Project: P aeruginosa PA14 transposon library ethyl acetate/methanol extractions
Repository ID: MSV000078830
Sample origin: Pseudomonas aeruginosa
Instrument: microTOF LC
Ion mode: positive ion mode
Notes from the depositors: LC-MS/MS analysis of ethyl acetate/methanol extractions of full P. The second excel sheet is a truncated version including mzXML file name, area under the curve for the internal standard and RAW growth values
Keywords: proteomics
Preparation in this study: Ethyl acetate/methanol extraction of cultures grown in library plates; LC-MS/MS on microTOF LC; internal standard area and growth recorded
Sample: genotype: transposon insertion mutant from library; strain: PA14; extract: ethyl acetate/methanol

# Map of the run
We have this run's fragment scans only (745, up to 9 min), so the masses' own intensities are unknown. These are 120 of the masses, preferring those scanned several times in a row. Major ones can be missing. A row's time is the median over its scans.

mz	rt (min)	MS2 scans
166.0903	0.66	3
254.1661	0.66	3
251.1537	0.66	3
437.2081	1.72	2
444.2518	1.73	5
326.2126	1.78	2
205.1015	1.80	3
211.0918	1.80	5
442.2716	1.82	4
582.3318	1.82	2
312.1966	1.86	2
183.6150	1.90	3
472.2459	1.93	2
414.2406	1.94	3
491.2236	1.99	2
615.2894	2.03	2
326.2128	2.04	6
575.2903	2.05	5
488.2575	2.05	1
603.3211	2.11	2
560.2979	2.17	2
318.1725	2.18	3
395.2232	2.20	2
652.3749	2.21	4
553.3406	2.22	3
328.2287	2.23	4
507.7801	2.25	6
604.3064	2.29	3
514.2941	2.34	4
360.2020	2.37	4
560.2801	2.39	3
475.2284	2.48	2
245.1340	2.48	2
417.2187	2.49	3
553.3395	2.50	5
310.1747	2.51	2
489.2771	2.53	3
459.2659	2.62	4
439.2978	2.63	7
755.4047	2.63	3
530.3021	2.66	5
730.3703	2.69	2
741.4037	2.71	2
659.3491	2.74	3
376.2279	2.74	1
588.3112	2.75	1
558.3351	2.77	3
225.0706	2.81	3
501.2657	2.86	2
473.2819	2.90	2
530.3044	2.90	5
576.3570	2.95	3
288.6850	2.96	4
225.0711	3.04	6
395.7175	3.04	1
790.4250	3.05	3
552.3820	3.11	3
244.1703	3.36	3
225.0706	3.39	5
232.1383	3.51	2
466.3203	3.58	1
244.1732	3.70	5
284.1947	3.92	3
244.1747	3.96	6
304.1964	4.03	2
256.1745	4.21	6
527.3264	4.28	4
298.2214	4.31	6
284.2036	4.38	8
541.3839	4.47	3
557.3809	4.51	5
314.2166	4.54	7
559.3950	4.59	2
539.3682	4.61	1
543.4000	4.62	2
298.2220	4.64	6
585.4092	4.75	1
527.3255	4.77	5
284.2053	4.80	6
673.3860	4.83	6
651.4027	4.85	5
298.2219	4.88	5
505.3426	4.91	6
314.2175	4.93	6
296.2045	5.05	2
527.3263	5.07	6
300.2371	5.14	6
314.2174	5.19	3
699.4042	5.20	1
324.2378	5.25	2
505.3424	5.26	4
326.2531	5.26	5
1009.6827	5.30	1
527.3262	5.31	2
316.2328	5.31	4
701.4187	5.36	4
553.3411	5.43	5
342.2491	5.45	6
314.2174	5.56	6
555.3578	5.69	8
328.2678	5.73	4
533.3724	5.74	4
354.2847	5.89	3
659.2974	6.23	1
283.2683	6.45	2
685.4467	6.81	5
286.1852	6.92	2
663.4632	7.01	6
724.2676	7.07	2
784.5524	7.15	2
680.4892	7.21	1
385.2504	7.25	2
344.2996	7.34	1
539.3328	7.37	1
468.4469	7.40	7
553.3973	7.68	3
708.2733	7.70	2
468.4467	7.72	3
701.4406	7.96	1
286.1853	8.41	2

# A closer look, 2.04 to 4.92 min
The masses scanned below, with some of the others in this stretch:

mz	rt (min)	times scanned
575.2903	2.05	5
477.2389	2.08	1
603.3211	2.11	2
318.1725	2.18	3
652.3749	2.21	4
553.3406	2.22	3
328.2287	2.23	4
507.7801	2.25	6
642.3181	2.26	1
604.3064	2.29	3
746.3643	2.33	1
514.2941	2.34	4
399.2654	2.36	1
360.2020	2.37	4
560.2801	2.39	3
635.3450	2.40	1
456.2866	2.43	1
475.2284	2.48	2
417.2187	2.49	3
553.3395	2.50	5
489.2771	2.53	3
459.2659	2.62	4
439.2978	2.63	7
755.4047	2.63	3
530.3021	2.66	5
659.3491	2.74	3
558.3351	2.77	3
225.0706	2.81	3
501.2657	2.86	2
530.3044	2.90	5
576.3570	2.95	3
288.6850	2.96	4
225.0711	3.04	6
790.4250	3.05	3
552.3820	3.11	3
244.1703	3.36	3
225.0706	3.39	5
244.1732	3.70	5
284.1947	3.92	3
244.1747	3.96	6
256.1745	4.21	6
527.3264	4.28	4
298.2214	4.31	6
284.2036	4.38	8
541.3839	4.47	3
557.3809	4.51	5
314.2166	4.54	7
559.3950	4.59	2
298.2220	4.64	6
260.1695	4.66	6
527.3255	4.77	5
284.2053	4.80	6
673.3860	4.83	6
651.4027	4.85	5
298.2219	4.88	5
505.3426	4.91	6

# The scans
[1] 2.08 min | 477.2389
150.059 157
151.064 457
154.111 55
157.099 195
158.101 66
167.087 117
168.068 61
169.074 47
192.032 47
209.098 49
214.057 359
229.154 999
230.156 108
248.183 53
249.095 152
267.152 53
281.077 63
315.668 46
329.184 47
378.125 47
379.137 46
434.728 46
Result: Ion C20H37N4O7S+, likely [M+H]+ of C20H36N4O7S; structure open.
Assigned peaks: m/z 281.077 C9H17N2O6S+; m/z 229.154 C11H21N2O3+; m/z 192.032 C6H10NO4S+; m/z 168.068 C5H14NO3S+; m/z 150.059 C5H12NO2S+

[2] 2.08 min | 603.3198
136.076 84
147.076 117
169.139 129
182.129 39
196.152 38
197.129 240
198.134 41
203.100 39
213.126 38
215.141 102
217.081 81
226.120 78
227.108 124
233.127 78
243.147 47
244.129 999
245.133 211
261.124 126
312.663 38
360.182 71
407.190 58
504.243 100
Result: Best ion formula, uncertain: C29H43N6O8+. This scan alone may not settle the call.
Structure candidates for C29H42N6O8 [M+H]+, most likely first: 0.24 CC(C)C(N)C(=O)N1CCCC1C(=O)NC(Cc1ccc(O)cc1)C(=O)N1CCCC1C(=O)NC(CCC(N)=O)C(=O)O; 0.76 not listed
Assigned peaks: m/z 504.243 C24H34N5O7+ (loss of C5H9NO); m/z 360.182 C20H26NO5+; m/z 261.124 C14H17N2O3+; m/z 244.129 C10H18N3O4+; m/z 233.127 C13H17N2O2+; m/z 217.081 C8H13N2O5+; m/z 197.129 C10H17N2O2+; m/z 147.076 C5H11N2O3+; m/z 136.076 C8H10NO+

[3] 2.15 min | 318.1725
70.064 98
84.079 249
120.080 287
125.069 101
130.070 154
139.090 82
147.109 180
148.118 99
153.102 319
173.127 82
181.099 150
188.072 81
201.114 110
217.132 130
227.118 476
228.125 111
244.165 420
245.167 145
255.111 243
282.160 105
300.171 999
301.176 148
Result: Best ion formula, uncertain: C18H24NO4+. This scan alone may not settle the call. Much of the strong signal is not assigned to this ion.

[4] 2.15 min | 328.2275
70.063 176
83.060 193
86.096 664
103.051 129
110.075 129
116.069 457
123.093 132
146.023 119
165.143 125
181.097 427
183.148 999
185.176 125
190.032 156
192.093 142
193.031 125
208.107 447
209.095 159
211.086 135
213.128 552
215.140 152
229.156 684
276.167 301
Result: Best ion formula, uncertain: C16H30N3O4+. This scan alone may not settle the call.
Structure candidates for C16H29N3O4 [M+H]+, most likely first: 0.16 Ile-Pro-Val, CCC(C)C(N)C(=O)N1CCCC1C(=O)NC(C(=O)O)C(C)C; 0.04 Leu-Pro-Val, CC(C)CC(N)C(=O)N1CCCC1C(=O)NC(C(=O)O)C(C)C; 0.80 not listed
Assigned peaks: m/z 276.167 C15H22N3O2+; m/z 229.156 C11H21N2O3+ (loss of C5H9NO); m/z 215.140 C10H19N2O3+; m/z 213.128 C15H17O+; m/z 183.148 C10H19N2O+; m/z 181.097 C9H13N2O2+; m/z 123.093 C7H11N2+; m/z 116.069 C5H10NO2+; m/z 103.051 C3H7N2O2+; m/z 86.096 C5H12N+; m/z 83.060 C4H7N2+; m/z 70.063 C4H8N+

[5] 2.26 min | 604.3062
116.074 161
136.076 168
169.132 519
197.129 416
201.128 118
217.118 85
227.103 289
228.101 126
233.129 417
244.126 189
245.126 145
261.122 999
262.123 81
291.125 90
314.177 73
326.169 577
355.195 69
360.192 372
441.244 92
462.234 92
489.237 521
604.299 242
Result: Tentatively beta-casochemotide-1, CC(C)C(NC(=O)C1CCCN1C(=O)C(N)Cc1ccc(O)cc1)C(=O)NC(CCC(=O)O)C(=O)N1CCCC1C(=O)O or a related isomer (C29H41N5O9, [M+H]+). Class: Polypeptides. This scan alone may not settle the call.
Structure candidates for C29H41N5O9 [M+H]+, most likely first: 0.37 beta-casochemotide-1, CC(C)C(NC(=O)C1CCCN1C(=O)C(N)Cc1ccc(O)cc1)C(=O)NC(CCC(=O)O)C(=O)N1CCCC1C(=O)O; 0.63 not listed
Assigned peaks: m/z 604.299 C29H42N5O9+ (precursor); m/z 489.237 C24H33N4O7+; m/z 441.244 C23H37O8+; m/z 244.126 C5H18N5O6+; m/z 233.129 C13H17N2O2+; m/z 228.101 C14H14NO2+; m/z 227.103 C10H15N2O4+; m/z 217.118 C9H17N2O4+; m/z 201.128 C14H17O+; m/z 197.129 C10H17N2O2+; m/z 136.076 C8H10NO+

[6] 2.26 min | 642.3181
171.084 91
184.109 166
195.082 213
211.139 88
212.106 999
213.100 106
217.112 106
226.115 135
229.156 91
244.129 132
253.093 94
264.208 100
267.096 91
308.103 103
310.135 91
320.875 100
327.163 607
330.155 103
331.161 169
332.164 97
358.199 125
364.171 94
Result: Ion C27H44N7O11+, likely [M+H]+ of C27H43N7O11; structure open. This scan alone may not settle the call.
Assigned peaks: m/z 264.208 C15H26N3O+; m/z 229.156 C11H21N2O3+; m/z 226.115 C5H16N5O5+; m/z 211.139 C6H19N4O4+; m/z 184.109 C8H14N3O2+

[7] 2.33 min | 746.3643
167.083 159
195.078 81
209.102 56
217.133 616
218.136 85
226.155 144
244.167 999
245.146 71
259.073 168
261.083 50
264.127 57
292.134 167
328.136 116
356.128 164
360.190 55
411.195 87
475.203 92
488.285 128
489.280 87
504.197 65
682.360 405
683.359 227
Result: Best ion formula, uncertain: C35H52N7O9S+. This scan alone may not settle the call.
Structure candidates for C35H51N7O9S [M+H]+, most likely first: 0.10 CS(=O)CCC(NC(=O)C1CCC(=O)N1)C(=O)N1CCCC1C(=O)NC(Cc1ccccc1)C(=O)N1CCCC1C(=O)NC(CCCCN)C(=O)O (in silico); 0.90 not listed
Assigned peaks: m/z 226.155 C11H20N3O2+; m/z 217.133 C13H17N2O+; m/z 167.083 C8H11N2O2+

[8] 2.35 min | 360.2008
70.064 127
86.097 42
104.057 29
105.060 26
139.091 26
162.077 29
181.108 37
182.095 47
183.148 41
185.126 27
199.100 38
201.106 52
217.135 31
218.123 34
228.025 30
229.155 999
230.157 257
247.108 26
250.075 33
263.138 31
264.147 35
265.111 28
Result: Best ion formula, uncertain: C24H26NO2+. Possibly formed in the source. Much of the strong signal is not assigned to this ion.

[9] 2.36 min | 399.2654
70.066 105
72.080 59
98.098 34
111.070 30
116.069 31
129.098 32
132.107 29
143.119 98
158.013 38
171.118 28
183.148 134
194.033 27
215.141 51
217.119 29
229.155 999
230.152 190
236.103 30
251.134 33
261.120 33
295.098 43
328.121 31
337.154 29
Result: Best ion formula, uncertain: C19H35N4O5+. This scan alone may not settle the call.
Structure candidates for C19H34N4O5 [M+H]+, most likely first: 0.11 CCC(C)C(NC(=O)C1CCCN1C(=O)C(NC(=O)C(C)N)C(C)C)C(=O)O; 0.89 not listed
Assigned peaks: m/z 230.152 C10H20N3O3+; m/z 229.155 C11H21N2O3+; m/z 183.148 C10H19N2O+; m/z 143.119 C7H15N2O+; m/z 72.080 C4H10N+; m/z 70.066 C4H8N+

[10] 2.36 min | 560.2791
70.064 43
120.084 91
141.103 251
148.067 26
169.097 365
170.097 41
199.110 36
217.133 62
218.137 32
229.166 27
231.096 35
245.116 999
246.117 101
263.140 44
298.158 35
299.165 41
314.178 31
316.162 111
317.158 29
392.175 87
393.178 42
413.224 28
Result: Likely CC(N)C(=O)N1CCCC1C(=O)NC(Cc1ccccc1)C(=O)N1CCCC1C(=O)NC(CCC(=O)O)C(=O)O or a close isomer (C27H37N5O8, [M+H]+). Class: Polypeptides.
Assigned peaks: m/z 392.175 C14H26N5O8+; m/z 316.162 C12H22N5O5+; m/z 299.165 C19H23O3+; m/z 217.133 C13H17N2O+; m/z 170.097 C12H12N+; m/z 169.097 C8H13N2O2+; m/z 141.103 C7H13N2O+; m/z 70.064 C4H8N+

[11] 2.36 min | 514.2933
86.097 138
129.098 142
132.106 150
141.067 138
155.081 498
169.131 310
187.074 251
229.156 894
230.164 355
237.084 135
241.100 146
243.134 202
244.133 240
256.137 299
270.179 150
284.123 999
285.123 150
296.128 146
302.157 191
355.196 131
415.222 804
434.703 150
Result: Ion C23H40N5O8+, likely [M+H]+ of C23H39N5O8; structure open. This scan alone may not settle the call.
Assigned peaks: m/z 355.196 C16H27N4O5+; m/z 256.137 C9H22NO7+; m/z 244.133 C15H18NO2+; m/z 243.134 C11H19N2O4+; m/z 237.084 C6H13N4O6+; m/z 155.081 C7H11N2O2+; m/z 141.067 C6H9N2O2+; m/z 86.097 C5H12N+

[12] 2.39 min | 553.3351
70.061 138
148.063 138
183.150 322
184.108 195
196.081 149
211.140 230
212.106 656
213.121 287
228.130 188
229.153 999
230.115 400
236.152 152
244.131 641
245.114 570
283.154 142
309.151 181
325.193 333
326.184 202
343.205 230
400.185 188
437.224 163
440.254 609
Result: Ion C26H45N6O7+, likely [M+H]+ of C26H44N6O7; structure open. This scan alone may not settle the call.
Assigned peaks: m/z 437.224 C22H33N2O7+; m/z 400.185 C16H26N5O7+; m/z 326.184 C14H24N5O4+; m/z 325.193 C13H29N2O7+; m/z 309.151 C9H21N6O6+; m/z 230.115 C9H16N3O4+; m/z 229.153 C11H21N2O3+; m/z 228.130 C5H18N5O5+; m/z 212.106 C14H14NO+; m/z 211.140 C6H19N4O4+; m/z 184.108 C8H14N3O2+; m/z 183.150 C10H19N2O+

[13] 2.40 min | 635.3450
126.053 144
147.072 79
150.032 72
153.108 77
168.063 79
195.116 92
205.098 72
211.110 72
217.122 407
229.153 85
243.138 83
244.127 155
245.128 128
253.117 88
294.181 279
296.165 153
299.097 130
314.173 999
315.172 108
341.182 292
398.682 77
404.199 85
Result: Best ion formula, uncertain: C30H47N6O9+. This scan alone may not settle the call.
Assigned peaks: m/z 404.199 C17H30N3O8+; m/z 296.165 C19H22NO2+; m/z 294.181 C15H24N3O3+; m/z 245.128 C14H17N2O2+; m/z 229.153 C11H21N2O3+; m/z 205.098 C11H13N2O2+; m/z 195.116 C15H15+

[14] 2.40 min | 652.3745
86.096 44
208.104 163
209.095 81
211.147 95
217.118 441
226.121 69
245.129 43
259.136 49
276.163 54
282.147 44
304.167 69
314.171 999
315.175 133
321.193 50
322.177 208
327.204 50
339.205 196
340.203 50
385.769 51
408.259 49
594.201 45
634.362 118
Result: Ion C30H50N7O9+, likely [M+H]+ of C30H49N7O9; structure open. Class: Polypeptides.
Structure candidates for C30H49N7O9 [M+H]+, most likely first: 0.13 CC(C)CC(NC(=O)C1CCCN1C(=O)C(N)CCC(N)=O)C(=O)N1CCCC1C(=O)N1CCCC1C(=O)NC(C(=O)O)C(C)O (in silico); 0.87 not listed
Assigned peaks: m/z 634.362 C30H48N7O8+ (loss of H2O); m/z 245.129 C14H17N2O2+; m/z 226.121 C15H16NO+; m/z 208.104 C5H14N5O4+; m/z 86.096 C5H12N+

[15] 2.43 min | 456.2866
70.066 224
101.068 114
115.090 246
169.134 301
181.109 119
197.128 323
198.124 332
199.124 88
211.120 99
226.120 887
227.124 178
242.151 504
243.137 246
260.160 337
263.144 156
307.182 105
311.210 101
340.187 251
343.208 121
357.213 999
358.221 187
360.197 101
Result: Ion C21H38N5O6+, likely [M+H]+ of C21H37N5O6; structure open. This scan alone may not settle the call.
Structure candidates for C21H37N5O6 [M+H]+, most likely first: 0.12 CC(C)CC(NC(=O)C(CCC(N)=O)NC(=O)C1CCCN1C(=O)C(N)C(C)C)C(=O)O (in silico); 0.04 CCC(C)C(NC(=O)C(CCC(N)=O)NC(=O)C1CCCN1C(=O)C(N)C(C)C)C(=O)O (in silico); 0.84 not listed
Assigned peaks: m/z 357.213 C16H29N4O5+ (loss of C5H9NO); m/z 343.208 C18H31O6+; m/z 340.187 C16H26N3O5+; m/z 307.182 C20H23N2O+; m/z 260.160 C11H22N3O4+; m/z 243.137 C16H19O2+; m/z 242.151 C11H20N3O3+; m/z 226.120 C10H16N3O3+; m/z 199.124 C13H15N2+; m/z 198.124 C9H16N3O2+; m/z 197.128 C10H17N2O2+; m/z 169.134 C9H17N2O+; m/z 70.066 C4H8N+

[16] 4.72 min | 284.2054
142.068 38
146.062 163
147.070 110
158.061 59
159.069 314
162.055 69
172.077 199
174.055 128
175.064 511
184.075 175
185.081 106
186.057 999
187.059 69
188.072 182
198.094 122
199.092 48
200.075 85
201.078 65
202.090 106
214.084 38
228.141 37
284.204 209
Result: Probably not a sample metabolite as such: calcium adduct ion, CaC15H32O2+. This scan alone may not settle the call.

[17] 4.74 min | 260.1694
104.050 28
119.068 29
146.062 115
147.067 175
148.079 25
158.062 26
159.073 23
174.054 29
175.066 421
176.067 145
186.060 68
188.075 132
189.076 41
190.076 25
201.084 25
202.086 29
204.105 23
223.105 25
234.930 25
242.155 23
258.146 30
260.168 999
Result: Probably not a sample metabolite as such: calcium adduct ion, CaC15H26N+. This scan alone may not settle the call.

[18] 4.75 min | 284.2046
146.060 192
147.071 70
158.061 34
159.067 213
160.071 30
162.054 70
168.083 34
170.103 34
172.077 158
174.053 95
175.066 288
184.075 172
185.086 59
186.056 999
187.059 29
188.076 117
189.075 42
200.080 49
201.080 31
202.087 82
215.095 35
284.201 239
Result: Best ion formula, uncertain: C19H26NO+. This scan alone may not settle the call. Much of the strong signal is not assigned to this ion.

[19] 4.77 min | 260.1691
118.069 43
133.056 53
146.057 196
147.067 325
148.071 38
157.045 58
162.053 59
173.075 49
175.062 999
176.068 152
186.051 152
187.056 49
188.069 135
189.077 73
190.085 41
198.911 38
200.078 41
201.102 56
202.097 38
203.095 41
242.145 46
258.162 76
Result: Ion C16H22NO2+, likely [M+H]+ of C16H21NO2; structure open.
Structure candidates for C16H21NO2 [M+H]+, most likely first: 0.24 2-heptyl-3-hydroxy-4(1H)-Quinolone, CCCCCCCc1nc2ccccc2c(O)c1O; 0.76 not listed
Assigned peaks: m/z 190.085 C11H12NO2+ (loss of C5H10); m/z 188.069 C11H10NO2+ (loss of C5H12)

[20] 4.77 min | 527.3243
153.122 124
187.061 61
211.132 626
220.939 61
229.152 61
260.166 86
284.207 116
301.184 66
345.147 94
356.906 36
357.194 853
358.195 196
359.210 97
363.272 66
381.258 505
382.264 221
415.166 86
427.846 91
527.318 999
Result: Likely Rha-C10-C10, CCCCCCCC(CC(=O)O)OC(=O)CC(CCCCCCC)OC1OC(C)C(O)C(O)C1O or a close isomer (C26H48O9, [M+Na]+). Class: Fatty Acyls.
Assigned peaks: m/z 527.318 C26H48NaO9+ (precursor); m/z 381.258 C20H38NaO5+; m/z 363.272 C19H39O6+; m/z 359.210 C18H31O7+; m/z 357.194 C18H29O7+; m/z 187.061 C8H11O5+

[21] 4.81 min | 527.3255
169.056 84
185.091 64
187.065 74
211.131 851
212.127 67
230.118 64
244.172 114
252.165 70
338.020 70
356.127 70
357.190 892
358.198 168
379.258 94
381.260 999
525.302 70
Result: Likely Rha-C10-C10, CCCCCCCC(CC(=O)O)OC(=O)CC(CCCCCCC)OC1OC(C)C(O)C(O)C1O or a close isomer (C26H48O9, [M+Na]+). This scan alone may not settle the call.
Assigned peaks: m/z 381.260 C20H38NaO5+

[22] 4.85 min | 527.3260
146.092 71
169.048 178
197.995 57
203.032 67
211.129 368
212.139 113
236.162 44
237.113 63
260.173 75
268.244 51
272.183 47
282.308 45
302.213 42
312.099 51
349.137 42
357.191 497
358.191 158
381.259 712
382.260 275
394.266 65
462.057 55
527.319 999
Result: Likely Rha-C10-C10, CCCCCCCC(CC(=O)O)OC(=O)CC(CCCCCCC)OC1OC(C)C(O)C(O)C1O or a close isomer (C26H48O9, [M+Na]+).
Assigned peaks: m/z 527.319 C26H48NaO9+ (precursor); m/z 381.259 C20H38NaO5+; m/z 237.113 C13H17O4+; m/z 211.129 C10H20NaO3+

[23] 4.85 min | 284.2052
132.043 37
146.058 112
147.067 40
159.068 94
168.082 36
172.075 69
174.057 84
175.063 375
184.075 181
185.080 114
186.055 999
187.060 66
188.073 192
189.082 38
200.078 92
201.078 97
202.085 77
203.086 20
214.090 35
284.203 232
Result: Probably not a sample metabolite as such: calcium adduct ion, CaC15H32O2+. This scan alone may not settle the call.

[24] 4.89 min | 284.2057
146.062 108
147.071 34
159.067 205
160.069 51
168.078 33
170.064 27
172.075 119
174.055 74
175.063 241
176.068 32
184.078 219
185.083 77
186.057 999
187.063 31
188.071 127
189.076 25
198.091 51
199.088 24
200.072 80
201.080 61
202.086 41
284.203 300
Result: Best ion formula, uncertain: C19H26NO+. Much of the strong signal is not assigned to this ion.

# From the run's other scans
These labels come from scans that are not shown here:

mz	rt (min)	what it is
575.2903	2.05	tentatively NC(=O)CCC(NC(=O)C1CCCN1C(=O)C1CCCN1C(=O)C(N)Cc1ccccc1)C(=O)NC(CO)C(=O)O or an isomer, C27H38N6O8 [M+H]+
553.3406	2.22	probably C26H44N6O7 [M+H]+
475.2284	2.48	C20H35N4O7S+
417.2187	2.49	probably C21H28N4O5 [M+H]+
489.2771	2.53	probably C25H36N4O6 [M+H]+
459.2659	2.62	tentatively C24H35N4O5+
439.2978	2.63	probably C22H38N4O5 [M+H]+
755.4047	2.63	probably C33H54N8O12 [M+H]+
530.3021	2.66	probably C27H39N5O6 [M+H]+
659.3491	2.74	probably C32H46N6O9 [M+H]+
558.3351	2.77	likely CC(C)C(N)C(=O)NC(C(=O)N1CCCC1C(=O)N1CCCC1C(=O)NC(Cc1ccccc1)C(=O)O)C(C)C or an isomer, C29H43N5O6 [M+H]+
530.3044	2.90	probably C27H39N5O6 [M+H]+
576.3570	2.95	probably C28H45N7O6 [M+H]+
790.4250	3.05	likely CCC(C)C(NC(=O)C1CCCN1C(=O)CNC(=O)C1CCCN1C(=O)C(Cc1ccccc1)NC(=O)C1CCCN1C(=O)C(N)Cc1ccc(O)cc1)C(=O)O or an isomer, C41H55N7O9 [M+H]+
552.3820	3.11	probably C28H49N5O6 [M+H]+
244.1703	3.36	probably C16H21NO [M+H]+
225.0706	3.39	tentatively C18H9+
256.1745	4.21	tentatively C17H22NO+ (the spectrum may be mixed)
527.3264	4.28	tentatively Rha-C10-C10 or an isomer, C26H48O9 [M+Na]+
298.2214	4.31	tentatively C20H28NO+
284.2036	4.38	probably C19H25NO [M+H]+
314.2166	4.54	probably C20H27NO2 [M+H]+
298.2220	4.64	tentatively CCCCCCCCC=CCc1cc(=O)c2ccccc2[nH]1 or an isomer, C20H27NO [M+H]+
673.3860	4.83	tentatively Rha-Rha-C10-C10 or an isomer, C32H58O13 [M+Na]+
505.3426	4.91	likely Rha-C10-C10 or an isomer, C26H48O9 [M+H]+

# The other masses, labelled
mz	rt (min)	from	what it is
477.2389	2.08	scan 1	probably C20H36N4O7S [M+H]+
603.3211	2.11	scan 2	tentatively C29H43N6O8+
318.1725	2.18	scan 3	tentatively C18H24NO4+ (the spectrum may be mixed)
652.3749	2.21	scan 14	probably C30H49N7O9 [M+H]+
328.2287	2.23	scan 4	tentatively C16H30N3O4+
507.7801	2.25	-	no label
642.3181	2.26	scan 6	probably C27H43N7O11 [M+H]+
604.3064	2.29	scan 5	tentatively beta-casochemotide-1 or an isomer, C29H41N5O9 [M+H]+
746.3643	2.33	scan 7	tentatively C35H52N7O9S+
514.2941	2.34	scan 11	probably C23H39N5O8 [M+H]+
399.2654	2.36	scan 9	tentatively C19H35N4O5+
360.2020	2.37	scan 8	tentatively C24H26NO2+ (the spectrum may be mixed)
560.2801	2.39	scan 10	likely CC(N)C(=O)N1CCCC1C(=O)NC(Cc1ccccc1)C(=O)N1CCCC1C(=O)NC(CCC(=O)O)C(=O)O or an isomer, C27H37N5O8 [M+H]+
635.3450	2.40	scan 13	tentatively C30H47N6O9+
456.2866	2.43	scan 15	probably C21H37N5O6 [M+H]+
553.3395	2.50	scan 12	probably C26H44N6O7 [M+H]+
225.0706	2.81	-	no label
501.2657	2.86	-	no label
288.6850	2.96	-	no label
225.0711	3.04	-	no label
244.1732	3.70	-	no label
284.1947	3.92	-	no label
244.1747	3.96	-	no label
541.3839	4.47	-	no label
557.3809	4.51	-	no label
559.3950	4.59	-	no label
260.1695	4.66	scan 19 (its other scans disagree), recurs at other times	probably C16H21NO2 [M+H]+ (perhaps background, or a peak's tail)
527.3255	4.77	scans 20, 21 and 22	likely Rha-C10-C10 or an isomer, C26H48O9 [M+Na]+
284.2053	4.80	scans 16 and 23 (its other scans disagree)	probably a calcium adduct ion
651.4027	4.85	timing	probably [M+H]+ of the molecule that gives 673.3860 (tentatively Rha-Rha-C10-C10 or an isomer)
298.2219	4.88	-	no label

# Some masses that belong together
- At 4.83 min, 2 masses probably come from one molecule, tentatively Rha-Rha-C10-C10 or an isomer (C32H58O13): 673.3860 [M+Na]+ and 651.4027 [M+H]+.